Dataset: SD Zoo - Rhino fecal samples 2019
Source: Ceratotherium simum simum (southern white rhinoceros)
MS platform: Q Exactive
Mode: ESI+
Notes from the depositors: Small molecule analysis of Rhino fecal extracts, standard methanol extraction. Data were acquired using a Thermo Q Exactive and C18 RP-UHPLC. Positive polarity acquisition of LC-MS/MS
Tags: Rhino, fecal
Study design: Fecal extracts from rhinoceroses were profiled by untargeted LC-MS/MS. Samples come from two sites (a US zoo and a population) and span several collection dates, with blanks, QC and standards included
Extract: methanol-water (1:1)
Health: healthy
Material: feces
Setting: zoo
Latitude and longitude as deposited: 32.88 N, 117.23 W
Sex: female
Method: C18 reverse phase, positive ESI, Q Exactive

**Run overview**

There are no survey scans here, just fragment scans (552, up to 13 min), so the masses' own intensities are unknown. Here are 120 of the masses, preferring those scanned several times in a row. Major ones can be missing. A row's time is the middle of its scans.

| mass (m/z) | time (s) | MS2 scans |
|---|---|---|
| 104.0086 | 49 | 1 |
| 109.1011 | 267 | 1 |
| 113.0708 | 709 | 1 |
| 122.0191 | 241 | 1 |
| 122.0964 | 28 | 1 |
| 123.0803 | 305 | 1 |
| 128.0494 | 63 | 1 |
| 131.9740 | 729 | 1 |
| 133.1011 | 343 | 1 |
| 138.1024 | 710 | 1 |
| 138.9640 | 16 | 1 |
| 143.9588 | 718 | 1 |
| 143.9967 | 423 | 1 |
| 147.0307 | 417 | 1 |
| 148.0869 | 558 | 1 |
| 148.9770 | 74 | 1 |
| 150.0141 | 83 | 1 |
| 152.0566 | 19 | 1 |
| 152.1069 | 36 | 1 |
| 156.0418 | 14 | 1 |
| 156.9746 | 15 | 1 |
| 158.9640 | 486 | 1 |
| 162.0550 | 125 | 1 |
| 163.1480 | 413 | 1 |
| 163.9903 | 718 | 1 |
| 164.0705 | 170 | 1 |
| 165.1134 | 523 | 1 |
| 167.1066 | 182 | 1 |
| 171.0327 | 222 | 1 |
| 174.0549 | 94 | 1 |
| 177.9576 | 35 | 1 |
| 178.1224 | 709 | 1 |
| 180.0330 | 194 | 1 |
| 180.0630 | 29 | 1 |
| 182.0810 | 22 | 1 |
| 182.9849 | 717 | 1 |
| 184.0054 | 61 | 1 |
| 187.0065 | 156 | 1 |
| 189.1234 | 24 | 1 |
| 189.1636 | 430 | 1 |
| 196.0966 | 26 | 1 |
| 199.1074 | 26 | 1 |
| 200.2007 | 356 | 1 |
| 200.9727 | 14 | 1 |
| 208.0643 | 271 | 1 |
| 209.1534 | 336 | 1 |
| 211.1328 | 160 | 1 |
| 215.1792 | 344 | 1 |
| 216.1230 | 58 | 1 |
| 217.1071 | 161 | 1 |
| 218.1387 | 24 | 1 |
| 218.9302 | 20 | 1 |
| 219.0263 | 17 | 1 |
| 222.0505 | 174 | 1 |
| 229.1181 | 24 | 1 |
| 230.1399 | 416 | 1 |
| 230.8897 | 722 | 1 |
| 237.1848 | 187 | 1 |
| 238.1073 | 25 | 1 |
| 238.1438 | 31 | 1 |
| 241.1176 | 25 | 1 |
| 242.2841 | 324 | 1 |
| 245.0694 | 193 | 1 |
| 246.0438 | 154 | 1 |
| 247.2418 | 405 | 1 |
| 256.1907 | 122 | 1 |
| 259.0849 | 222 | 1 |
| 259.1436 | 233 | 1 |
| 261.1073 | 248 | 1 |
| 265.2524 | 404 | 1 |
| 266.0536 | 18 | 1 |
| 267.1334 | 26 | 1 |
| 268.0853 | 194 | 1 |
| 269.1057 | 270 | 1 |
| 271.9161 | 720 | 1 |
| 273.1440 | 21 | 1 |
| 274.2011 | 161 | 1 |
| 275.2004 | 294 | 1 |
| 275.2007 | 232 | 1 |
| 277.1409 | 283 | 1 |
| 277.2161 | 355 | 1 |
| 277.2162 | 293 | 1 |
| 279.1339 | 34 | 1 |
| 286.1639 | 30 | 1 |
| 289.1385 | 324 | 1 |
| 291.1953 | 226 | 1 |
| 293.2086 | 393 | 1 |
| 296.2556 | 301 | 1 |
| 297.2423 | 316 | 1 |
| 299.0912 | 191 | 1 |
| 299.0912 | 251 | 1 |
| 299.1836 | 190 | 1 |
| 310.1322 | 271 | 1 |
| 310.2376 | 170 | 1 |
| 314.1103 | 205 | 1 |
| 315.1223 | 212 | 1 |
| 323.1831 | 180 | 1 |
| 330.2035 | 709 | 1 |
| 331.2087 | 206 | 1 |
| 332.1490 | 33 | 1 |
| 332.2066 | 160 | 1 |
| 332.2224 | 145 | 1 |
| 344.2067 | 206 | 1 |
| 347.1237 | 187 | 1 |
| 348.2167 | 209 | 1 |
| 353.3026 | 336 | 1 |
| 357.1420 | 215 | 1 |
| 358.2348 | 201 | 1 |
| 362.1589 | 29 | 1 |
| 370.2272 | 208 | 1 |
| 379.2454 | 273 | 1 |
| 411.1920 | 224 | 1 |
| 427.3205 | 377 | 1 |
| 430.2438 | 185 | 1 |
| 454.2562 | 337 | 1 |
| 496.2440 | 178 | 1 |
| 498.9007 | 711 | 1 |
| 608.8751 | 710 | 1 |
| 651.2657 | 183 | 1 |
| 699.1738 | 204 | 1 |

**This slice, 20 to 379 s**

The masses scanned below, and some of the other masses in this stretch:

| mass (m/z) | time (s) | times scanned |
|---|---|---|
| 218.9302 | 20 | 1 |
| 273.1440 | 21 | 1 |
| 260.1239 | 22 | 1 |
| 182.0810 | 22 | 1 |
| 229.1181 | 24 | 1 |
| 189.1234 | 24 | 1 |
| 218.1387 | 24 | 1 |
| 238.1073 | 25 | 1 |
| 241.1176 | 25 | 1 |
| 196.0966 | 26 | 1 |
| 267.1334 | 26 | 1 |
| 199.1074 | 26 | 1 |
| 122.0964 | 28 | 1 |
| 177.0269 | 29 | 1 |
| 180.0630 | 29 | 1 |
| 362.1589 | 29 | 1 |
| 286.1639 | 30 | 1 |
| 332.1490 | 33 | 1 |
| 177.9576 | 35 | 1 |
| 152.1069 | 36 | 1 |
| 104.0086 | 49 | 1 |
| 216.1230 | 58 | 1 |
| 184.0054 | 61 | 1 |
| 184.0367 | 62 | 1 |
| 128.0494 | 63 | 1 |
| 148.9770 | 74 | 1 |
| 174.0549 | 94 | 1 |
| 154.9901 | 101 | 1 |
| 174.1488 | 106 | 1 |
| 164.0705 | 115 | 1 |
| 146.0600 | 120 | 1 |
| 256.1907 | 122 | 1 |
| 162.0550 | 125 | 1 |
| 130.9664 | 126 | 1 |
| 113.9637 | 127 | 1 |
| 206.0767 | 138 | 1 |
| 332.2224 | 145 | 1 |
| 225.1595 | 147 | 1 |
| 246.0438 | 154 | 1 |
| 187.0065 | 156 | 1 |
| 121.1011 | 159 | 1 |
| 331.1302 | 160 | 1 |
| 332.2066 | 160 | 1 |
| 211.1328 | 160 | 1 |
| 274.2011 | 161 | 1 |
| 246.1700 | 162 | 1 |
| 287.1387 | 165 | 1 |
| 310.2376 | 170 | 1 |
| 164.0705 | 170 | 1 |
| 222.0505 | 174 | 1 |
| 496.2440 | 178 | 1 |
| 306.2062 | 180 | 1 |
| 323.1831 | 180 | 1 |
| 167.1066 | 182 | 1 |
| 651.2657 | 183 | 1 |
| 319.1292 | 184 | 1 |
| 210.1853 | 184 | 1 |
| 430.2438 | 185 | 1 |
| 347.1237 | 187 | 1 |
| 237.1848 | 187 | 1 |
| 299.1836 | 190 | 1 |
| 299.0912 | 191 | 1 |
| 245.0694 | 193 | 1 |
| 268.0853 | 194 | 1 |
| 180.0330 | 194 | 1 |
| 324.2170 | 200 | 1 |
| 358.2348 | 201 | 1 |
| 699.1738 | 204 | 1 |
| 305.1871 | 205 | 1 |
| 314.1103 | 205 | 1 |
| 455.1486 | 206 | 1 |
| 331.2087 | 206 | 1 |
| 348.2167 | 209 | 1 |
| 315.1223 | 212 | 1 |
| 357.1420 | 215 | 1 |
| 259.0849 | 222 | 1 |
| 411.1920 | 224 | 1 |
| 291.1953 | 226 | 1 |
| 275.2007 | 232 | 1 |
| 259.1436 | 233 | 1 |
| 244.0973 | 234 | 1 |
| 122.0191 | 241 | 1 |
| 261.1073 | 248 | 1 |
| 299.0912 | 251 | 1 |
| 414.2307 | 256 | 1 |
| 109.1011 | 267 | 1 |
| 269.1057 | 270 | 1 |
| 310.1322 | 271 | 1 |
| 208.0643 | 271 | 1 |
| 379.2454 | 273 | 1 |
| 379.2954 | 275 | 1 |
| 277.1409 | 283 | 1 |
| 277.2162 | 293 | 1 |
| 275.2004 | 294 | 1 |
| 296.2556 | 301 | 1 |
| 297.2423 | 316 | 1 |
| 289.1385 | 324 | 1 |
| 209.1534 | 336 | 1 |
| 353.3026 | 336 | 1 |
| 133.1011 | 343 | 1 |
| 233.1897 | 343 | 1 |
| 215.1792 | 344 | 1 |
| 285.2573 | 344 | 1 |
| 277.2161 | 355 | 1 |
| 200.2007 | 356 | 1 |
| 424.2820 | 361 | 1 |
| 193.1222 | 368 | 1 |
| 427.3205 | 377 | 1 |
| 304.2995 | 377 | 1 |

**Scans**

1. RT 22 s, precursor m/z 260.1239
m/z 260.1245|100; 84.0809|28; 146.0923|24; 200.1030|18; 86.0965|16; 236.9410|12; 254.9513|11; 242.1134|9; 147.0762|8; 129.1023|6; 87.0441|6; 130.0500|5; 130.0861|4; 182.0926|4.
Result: C10H18N3O5+; most likely C10H17N3O5 as [M+H]+. No structure assigned. Likely class: Carboxylic acids and derivatives.

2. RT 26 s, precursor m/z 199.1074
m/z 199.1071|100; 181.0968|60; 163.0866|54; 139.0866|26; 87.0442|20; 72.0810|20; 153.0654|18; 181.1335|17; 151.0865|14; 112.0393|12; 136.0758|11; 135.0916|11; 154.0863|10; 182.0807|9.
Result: Composition C9H15N2O3+; not identified further.

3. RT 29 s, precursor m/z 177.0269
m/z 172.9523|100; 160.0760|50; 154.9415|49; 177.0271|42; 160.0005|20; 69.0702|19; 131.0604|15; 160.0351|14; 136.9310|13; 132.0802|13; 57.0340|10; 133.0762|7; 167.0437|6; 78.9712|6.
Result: Losses from the precursor: NH3 to 160.0005.

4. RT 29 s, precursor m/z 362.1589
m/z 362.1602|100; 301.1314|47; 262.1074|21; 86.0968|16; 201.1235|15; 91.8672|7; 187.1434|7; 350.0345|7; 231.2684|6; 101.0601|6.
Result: Small ions: 101.0601 C5H9O2+, 86.0968 C5H12N+. Tentative formulas, best first: C19H24NO6+ 0.23.

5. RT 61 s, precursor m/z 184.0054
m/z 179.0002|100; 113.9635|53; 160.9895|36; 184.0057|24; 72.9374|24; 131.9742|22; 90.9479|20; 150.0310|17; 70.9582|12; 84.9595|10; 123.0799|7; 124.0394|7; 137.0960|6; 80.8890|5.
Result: Likely inorganic or metal-containing ion.

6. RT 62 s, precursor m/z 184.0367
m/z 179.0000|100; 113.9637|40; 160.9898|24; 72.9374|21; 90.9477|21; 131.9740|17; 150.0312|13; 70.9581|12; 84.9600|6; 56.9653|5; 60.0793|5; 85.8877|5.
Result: Best ion formula, uncertain: C9H7NNaO2+. Another ion of the same compound would help confirm this. Much of the strong signal is not assigned to this ion.

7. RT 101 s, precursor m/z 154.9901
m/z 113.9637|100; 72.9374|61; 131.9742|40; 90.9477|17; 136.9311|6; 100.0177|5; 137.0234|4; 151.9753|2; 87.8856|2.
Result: Likely inorganic or metal-containing ion.

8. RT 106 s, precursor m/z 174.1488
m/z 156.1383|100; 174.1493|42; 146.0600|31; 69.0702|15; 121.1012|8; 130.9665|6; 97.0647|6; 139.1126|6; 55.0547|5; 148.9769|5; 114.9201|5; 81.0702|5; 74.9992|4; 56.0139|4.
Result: Losses from the precursor: H2O to 156.1383. Tentatively 9-aminononanoic acid, NCCCCCCCCC(=O)O (C9H19NO2, [M+H]+).
Possible structures for C9H19NO2 [M+H]+ (probability): 0.64 9-aminononanoic acid, NCCCCCCCCC(=O)O; 0.36 something else

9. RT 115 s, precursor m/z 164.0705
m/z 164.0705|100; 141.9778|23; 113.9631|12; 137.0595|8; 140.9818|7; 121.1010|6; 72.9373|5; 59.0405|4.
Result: Losses from the precursor: HCN to 137.0595. Composition C9H10NO2+; not identified further. This scan alone may not settle the call.

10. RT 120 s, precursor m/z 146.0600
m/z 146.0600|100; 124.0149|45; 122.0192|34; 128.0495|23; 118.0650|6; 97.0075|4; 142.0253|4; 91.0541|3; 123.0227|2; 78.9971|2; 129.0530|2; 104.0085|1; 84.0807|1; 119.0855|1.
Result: Losses from the precursor: H2O to 128.0495, CO to 118.0650. Composition C9H8NO+; not identified further.

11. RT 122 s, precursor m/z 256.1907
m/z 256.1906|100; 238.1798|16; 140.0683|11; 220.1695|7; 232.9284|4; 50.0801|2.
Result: Losses from the precursor: H2O to 238.1798, 2 H2O to 220.1695. Best ion formula, uncertain: C14H26NO3+.

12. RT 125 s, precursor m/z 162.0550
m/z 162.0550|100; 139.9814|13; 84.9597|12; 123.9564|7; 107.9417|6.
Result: Best ion formula, uncertain: C9H8NO2+. This scan alone may not settle the call.

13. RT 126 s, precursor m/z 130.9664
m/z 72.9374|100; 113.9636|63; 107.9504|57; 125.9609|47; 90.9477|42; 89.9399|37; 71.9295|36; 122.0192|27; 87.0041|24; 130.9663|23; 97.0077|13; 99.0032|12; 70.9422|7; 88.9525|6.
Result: Likely inorganic or metal-containing ion.

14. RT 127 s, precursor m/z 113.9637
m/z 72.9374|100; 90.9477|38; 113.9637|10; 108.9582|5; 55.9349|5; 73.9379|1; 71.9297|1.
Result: Likely inorganic or metal-containing ion.

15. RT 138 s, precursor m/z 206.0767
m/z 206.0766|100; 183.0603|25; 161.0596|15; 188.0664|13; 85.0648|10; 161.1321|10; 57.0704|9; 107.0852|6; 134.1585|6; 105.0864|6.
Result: Losses from the precursor: H2O to 188.0664. Small ions: 107.0852 C8H11+.

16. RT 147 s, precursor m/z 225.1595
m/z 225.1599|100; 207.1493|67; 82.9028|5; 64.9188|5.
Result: Losses from the precursor: H2O to 207.1493. C12H21N2O2+; most likely C12H20N2O2 as [M+H]+. No structure assigned.

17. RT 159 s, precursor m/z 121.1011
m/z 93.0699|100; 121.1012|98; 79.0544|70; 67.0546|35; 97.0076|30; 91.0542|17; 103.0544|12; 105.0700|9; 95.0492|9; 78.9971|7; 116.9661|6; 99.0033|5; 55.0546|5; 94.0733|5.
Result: Losses from the precursor: C2H4 to 93.0699, C3H6 to 79.0544. C9H13+; most likely C9H14O as [M+H-H2O]+. No structure assigned. This scan alone may not settle the call.
Possible structures for C9H14O [M+H-H2O]+ (probability): 0.05 cyclonona-2,6-dien-1-ol, OC1C=CCCC=CCC1; 0.03 nona-3,5,7-trien-2-ol, CC=CC=CC=CC(C)O; 0.92 something else

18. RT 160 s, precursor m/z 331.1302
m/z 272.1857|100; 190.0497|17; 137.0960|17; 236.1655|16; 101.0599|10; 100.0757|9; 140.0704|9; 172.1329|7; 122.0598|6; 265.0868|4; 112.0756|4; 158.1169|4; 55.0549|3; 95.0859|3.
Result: Small ions: 172.1329 C9H18NO2+, 140.0704 C7H10NO2+, 137.0960 C9H13O+, 101.0599 C5H9O2+, 100.0757 C5H10NO+.

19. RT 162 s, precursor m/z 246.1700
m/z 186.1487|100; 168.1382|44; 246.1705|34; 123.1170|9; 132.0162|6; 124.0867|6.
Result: Composition C12H24NO4+; not identified further.

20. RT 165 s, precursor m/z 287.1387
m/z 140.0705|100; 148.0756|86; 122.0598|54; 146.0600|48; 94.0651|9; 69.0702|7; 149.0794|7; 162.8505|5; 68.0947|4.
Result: C16H19N2O3+; most likely C16H18N2O3 as [M+H]+. No structure assigned.

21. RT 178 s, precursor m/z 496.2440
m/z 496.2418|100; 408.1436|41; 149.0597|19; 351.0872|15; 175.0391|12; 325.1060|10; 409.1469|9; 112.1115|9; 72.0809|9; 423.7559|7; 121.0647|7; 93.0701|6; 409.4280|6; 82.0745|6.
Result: Best ion formula, uncertain: C27H34N3O6+.

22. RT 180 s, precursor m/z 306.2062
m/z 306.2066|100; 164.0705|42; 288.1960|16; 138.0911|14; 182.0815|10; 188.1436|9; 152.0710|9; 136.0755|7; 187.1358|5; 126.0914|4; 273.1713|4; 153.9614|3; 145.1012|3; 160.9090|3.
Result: C18H28NO3+; most likely C18H27NO3 as [M+H]+. No structure assigned.

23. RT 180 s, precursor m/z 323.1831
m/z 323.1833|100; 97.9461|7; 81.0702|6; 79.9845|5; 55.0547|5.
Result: Composition C16H28NaO5+; not identified further. Another ion of the same compound would help confirm this.

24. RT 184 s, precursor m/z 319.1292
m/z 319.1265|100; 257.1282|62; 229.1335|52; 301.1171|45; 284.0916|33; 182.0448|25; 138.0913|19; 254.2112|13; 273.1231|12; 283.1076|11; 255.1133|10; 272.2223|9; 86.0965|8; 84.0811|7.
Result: Losses from the precursor: H2O + NH3 to 284.0916, 2 H2O to 283.1076, CH2O2 to 273.1231, CH2O2 + H2O to 255.1133. Small ions: 138.0913 C8H12NO+, 86.0965 C5H12N+, 84.0811 C5H10N+.

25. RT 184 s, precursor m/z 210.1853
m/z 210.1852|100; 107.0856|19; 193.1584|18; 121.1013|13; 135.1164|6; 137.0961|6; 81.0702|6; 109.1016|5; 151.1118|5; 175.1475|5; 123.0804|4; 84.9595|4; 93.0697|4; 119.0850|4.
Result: Composition C13H24NO+; not identified further.

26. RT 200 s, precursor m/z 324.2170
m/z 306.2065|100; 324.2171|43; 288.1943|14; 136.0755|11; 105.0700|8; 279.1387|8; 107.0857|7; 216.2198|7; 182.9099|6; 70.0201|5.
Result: C18H30NO4+; most likely C18H29NO4 as [M+H]+. No structure assigned.

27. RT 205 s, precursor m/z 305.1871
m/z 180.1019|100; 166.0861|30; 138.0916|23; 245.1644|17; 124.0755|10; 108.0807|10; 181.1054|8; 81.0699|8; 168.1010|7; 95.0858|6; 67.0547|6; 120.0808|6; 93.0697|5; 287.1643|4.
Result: Composition C17H25N2O3+; not identified further.

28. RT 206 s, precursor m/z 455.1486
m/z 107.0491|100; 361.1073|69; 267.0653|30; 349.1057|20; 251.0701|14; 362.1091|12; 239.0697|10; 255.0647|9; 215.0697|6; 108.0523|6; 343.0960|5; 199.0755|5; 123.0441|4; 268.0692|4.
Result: C28H23O6+; most likely C28H22O6 as [M+H]+. No structure assigned.
Possible structures for C28H22O6 [M+H]+ (probability): 0.36 Ampelopsin F, Oc1ccc(C2c3c(O)cc(O)cc3C3c4c(O)cc(O)cc4C2C3c2ccc(O)cc2)cc1; 0.19 Oc1ccc(CC2=C(c3cc(O)cc(O)c3)C(c3ccc(O)cc3)c3c(O)cc(O)cc32)cc1; 0.17 Pallidol, Oc1ccc(C2c3c(O)cc(O)cc3C3C(c4ccc(O)cc4)c4c(O)cc(O)cc4C23)cc1; 0.05 Ampelopsin D, Oc1ccc(C=C2c3cc(O)cc(O)c3C(c3cc(O)cc(O)c3)C2c2ccc(O)cc2)cc1; 0.03 Oc1ccc(C2c3cc(O)cc(O)c3C3C(c4ccc(O)cc4)c4cc(O)cc(O)c4C23)cc1; 0.20 something else

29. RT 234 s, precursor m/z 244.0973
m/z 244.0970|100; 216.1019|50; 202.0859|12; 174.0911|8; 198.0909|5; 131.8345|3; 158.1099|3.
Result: Losses from the precursor: CO to 216.1019, C2H2O to 202.0859. Tentative formulas, best first: C14H14NO3+ 0.69. If right, neutral C14H13NO3, [M+H]+.

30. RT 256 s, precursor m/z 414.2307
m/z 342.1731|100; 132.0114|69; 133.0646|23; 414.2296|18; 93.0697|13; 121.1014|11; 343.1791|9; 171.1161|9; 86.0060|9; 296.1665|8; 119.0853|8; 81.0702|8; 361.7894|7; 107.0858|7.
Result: Composition C21H36NO5S+; not identified further.

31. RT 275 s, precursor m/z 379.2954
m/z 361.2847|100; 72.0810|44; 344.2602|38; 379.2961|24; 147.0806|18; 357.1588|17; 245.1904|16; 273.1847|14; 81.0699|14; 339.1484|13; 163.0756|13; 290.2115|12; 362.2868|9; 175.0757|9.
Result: Losses from the precursor: H2O to 361.2847. C22H39N2O3+; most likely C22H38N2O3 as [M+H]+. No structure assigned.

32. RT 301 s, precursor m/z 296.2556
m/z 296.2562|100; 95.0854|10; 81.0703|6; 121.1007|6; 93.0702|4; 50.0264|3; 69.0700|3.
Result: Composition C16H35NNaO2+; not identified further. Another ion of the same compound would help confirm this.

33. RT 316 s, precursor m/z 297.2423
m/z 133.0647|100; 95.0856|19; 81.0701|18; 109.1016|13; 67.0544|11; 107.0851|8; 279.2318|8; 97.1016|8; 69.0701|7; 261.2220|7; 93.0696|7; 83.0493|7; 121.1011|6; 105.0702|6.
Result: Composition C18H33O3+; not identified further.

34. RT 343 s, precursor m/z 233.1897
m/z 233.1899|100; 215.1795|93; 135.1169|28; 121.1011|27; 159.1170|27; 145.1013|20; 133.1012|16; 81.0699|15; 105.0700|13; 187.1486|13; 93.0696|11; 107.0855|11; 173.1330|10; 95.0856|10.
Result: Composition C16H25O+; not identified further.

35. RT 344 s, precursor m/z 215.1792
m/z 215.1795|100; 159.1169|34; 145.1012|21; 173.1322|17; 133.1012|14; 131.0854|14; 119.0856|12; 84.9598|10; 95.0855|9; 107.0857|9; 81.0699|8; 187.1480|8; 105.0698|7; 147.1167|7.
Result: Composition C16H23+; not identified further.

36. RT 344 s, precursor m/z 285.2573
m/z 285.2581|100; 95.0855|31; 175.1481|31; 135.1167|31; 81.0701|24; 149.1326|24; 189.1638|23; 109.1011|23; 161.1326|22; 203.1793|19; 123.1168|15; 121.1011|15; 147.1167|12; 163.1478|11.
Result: Composition C21H33+; not identified further.
Possible structures (probability): 0.41 pregnanediol, CC(O)C1CCC2C3CCC4CC(O)CCC4(C)C3CCC12C as [M+H-2H2O]+; 0.04 5alpha-pregnene-3beta-ol, C=CC1CCC2C3CCC4CC(O)CCC4(C)C3CCC12C as [M+H-H2O]+; 0.55 something else

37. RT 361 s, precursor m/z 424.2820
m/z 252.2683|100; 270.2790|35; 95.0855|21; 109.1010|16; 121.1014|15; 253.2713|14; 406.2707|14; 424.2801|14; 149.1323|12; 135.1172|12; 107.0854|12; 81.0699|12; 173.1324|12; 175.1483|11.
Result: Losses from the precursor: H2O to 406.2707. Tentatively the lipid LPE O-15:1 (C20H42NO6P, [M+H]+).

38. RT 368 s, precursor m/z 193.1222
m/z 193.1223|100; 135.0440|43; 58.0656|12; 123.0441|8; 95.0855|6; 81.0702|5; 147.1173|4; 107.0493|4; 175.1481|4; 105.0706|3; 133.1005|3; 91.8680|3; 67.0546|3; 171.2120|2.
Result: C12H17O2+; most likely C12H16O2 as [M+H]+. No structure assigned.

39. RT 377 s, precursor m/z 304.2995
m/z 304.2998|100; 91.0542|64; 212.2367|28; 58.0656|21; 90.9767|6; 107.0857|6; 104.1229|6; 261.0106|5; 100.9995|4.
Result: Composition C21H38N+; not identified further. Likely class: Benzene and substituted derivatives.

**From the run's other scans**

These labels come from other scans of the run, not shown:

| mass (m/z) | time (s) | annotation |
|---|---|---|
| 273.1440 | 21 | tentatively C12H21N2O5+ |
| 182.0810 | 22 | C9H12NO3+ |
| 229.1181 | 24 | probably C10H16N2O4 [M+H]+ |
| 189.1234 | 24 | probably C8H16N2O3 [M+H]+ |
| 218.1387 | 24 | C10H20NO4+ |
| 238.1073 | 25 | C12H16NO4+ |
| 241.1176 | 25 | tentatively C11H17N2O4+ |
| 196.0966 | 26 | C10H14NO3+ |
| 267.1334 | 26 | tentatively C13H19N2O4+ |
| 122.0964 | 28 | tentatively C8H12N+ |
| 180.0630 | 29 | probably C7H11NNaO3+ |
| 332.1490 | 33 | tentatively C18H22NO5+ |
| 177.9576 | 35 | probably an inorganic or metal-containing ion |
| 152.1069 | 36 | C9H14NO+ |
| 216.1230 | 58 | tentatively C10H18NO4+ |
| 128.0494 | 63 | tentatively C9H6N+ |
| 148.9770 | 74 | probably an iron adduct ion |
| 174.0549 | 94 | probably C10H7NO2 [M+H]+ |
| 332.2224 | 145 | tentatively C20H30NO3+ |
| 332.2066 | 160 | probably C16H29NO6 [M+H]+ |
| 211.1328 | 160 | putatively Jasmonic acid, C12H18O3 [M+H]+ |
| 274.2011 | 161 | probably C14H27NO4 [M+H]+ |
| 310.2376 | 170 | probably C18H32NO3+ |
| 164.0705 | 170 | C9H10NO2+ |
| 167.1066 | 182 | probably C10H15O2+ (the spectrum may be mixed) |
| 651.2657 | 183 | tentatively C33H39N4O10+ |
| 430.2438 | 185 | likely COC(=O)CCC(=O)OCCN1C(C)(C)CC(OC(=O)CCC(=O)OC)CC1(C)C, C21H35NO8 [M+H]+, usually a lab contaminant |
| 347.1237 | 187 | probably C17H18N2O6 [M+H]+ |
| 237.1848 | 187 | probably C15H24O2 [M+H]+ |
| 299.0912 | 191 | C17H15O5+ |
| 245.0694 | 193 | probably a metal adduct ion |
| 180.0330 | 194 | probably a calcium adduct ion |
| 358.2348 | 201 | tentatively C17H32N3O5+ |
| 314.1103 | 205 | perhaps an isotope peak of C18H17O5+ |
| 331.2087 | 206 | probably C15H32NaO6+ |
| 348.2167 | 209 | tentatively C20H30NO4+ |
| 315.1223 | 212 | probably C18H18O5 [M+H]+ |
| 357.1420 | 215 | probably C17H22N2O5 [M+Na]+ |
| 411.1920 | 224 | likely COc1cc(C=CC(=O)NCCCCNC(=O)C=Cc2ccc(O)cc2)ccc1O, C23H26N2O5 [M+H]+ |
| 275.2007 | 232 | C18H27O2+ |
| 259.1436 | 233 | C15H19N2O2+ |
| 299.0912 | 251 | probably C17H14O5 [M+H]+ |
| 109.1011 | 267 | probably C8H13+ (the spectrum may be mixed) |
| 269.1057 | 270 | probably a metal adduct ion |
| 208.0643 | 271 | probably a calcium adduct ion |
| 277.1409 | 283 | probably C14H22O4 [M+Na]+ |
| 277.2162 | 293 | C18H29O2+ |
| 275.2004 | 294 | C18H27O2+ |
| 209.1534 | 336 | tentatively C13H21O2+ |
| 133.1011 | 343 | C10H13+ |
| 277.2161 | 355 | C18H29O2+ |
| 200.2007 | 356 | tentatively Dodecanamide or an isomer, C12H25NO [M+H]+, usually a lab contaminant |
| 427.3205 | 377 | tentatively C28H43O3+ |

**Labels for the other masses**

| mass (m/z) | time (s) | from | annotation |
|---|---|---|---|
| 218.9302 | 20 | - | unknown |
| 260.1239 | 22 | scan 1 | probably C10H17N3O5 [M+H]+ |
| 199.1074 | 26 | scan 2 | C9H15N2O3+ |
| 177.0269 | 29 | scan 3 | unknown |
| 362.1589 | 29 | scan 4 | unknown |
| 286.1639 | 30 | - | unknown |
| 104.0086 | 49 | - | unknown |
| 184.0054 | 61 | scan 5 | probably an inorganic or metal-containing ion |
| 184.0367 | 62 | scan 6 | tentatively C9H7NNaO2+ (the spectrum may be mixed) |
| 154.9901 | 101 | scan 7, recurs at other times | probably an inorganic or metal-containing ion (perhaps background, or a peak's tail) |
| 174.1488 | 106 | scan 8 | tentatively 9-aminononanoic acid, C9H19NO2 [M+H]+ |
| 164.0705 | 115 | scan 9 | probably C9H10NO2+ |
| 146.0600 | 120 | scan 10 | probably C9H8NO+ |
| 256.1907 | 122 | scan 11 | tentatively C14H26NO3+ |
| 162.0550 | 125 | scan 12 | tentatively C9H8NO2+ |
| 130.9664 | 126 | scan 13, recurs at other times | probably an inorganic or metal-containing ion (perhaps background, or a peak's tail) |
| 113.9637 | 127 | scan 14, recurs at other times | probably an inorganic or metal-containing ion (perhaps background, or a peak's tail) |
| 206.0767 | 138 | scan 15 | unknown |
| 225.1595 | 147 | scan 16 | probably C12H20N2O2 [M+H]+ |
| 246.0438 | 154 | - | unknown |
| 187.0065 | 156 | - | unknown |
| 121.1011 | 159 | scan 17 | probably C9H14O [M+H-H2O]+ |
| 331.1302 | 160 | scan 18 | unknown |
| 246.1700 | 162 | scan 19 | C12H24NO4+ |
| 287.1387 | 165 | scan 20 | probably C16H18N2O3 [M+H]+ |
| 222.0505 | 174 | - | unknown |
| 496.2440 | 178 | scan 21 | tentatively C27H34N3O6+ |
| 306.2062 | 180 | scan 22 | probably C18H27NO3 [M+H]+ |
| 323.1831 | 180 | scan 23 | probably C16H28NaO5+ |
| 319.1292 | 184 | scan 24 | unknown |
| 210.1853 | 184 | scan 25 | C13H24NO+ |
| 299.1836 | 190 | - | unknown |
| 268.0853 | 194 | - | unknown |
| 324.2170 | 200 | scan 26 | probably C18H29NO4 [M+H]+ |
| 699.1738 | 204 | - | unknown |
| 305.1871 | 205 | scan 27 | C17H25N2O3+ |
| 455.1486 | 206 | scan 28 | probably C28H22O6 [M+H]+ |
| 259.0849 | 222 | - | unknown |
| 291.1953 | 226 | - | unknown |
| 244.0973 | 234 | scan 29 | unknown |
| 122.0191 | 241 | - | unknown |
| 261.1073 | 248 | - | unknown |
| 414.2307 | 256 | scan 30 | C21H36NO5S+ |
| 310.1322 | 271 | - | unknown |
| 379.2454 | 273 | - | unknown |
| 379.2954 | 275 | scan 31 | probably C22H38N2O3 [M+H]+ |
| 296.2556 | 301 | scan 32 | probably C16H35NNaO2+ |
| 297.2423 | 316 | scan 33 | C18H33O3+ |
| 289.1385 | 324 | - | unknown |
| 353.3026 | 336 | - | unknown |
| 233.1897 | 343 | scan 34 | C16H25O+ |
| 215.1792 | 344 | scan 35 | C16H23+ |
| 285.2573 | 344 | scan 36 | C21H33+ |
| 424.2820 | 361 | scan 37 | tentatively LPE O-15:1, C20H42NO6P [M+H]+ |
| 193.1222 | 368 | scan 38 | probably C12H16O2 [M+H]+ |
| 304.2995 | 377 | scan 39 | C21H38N+ |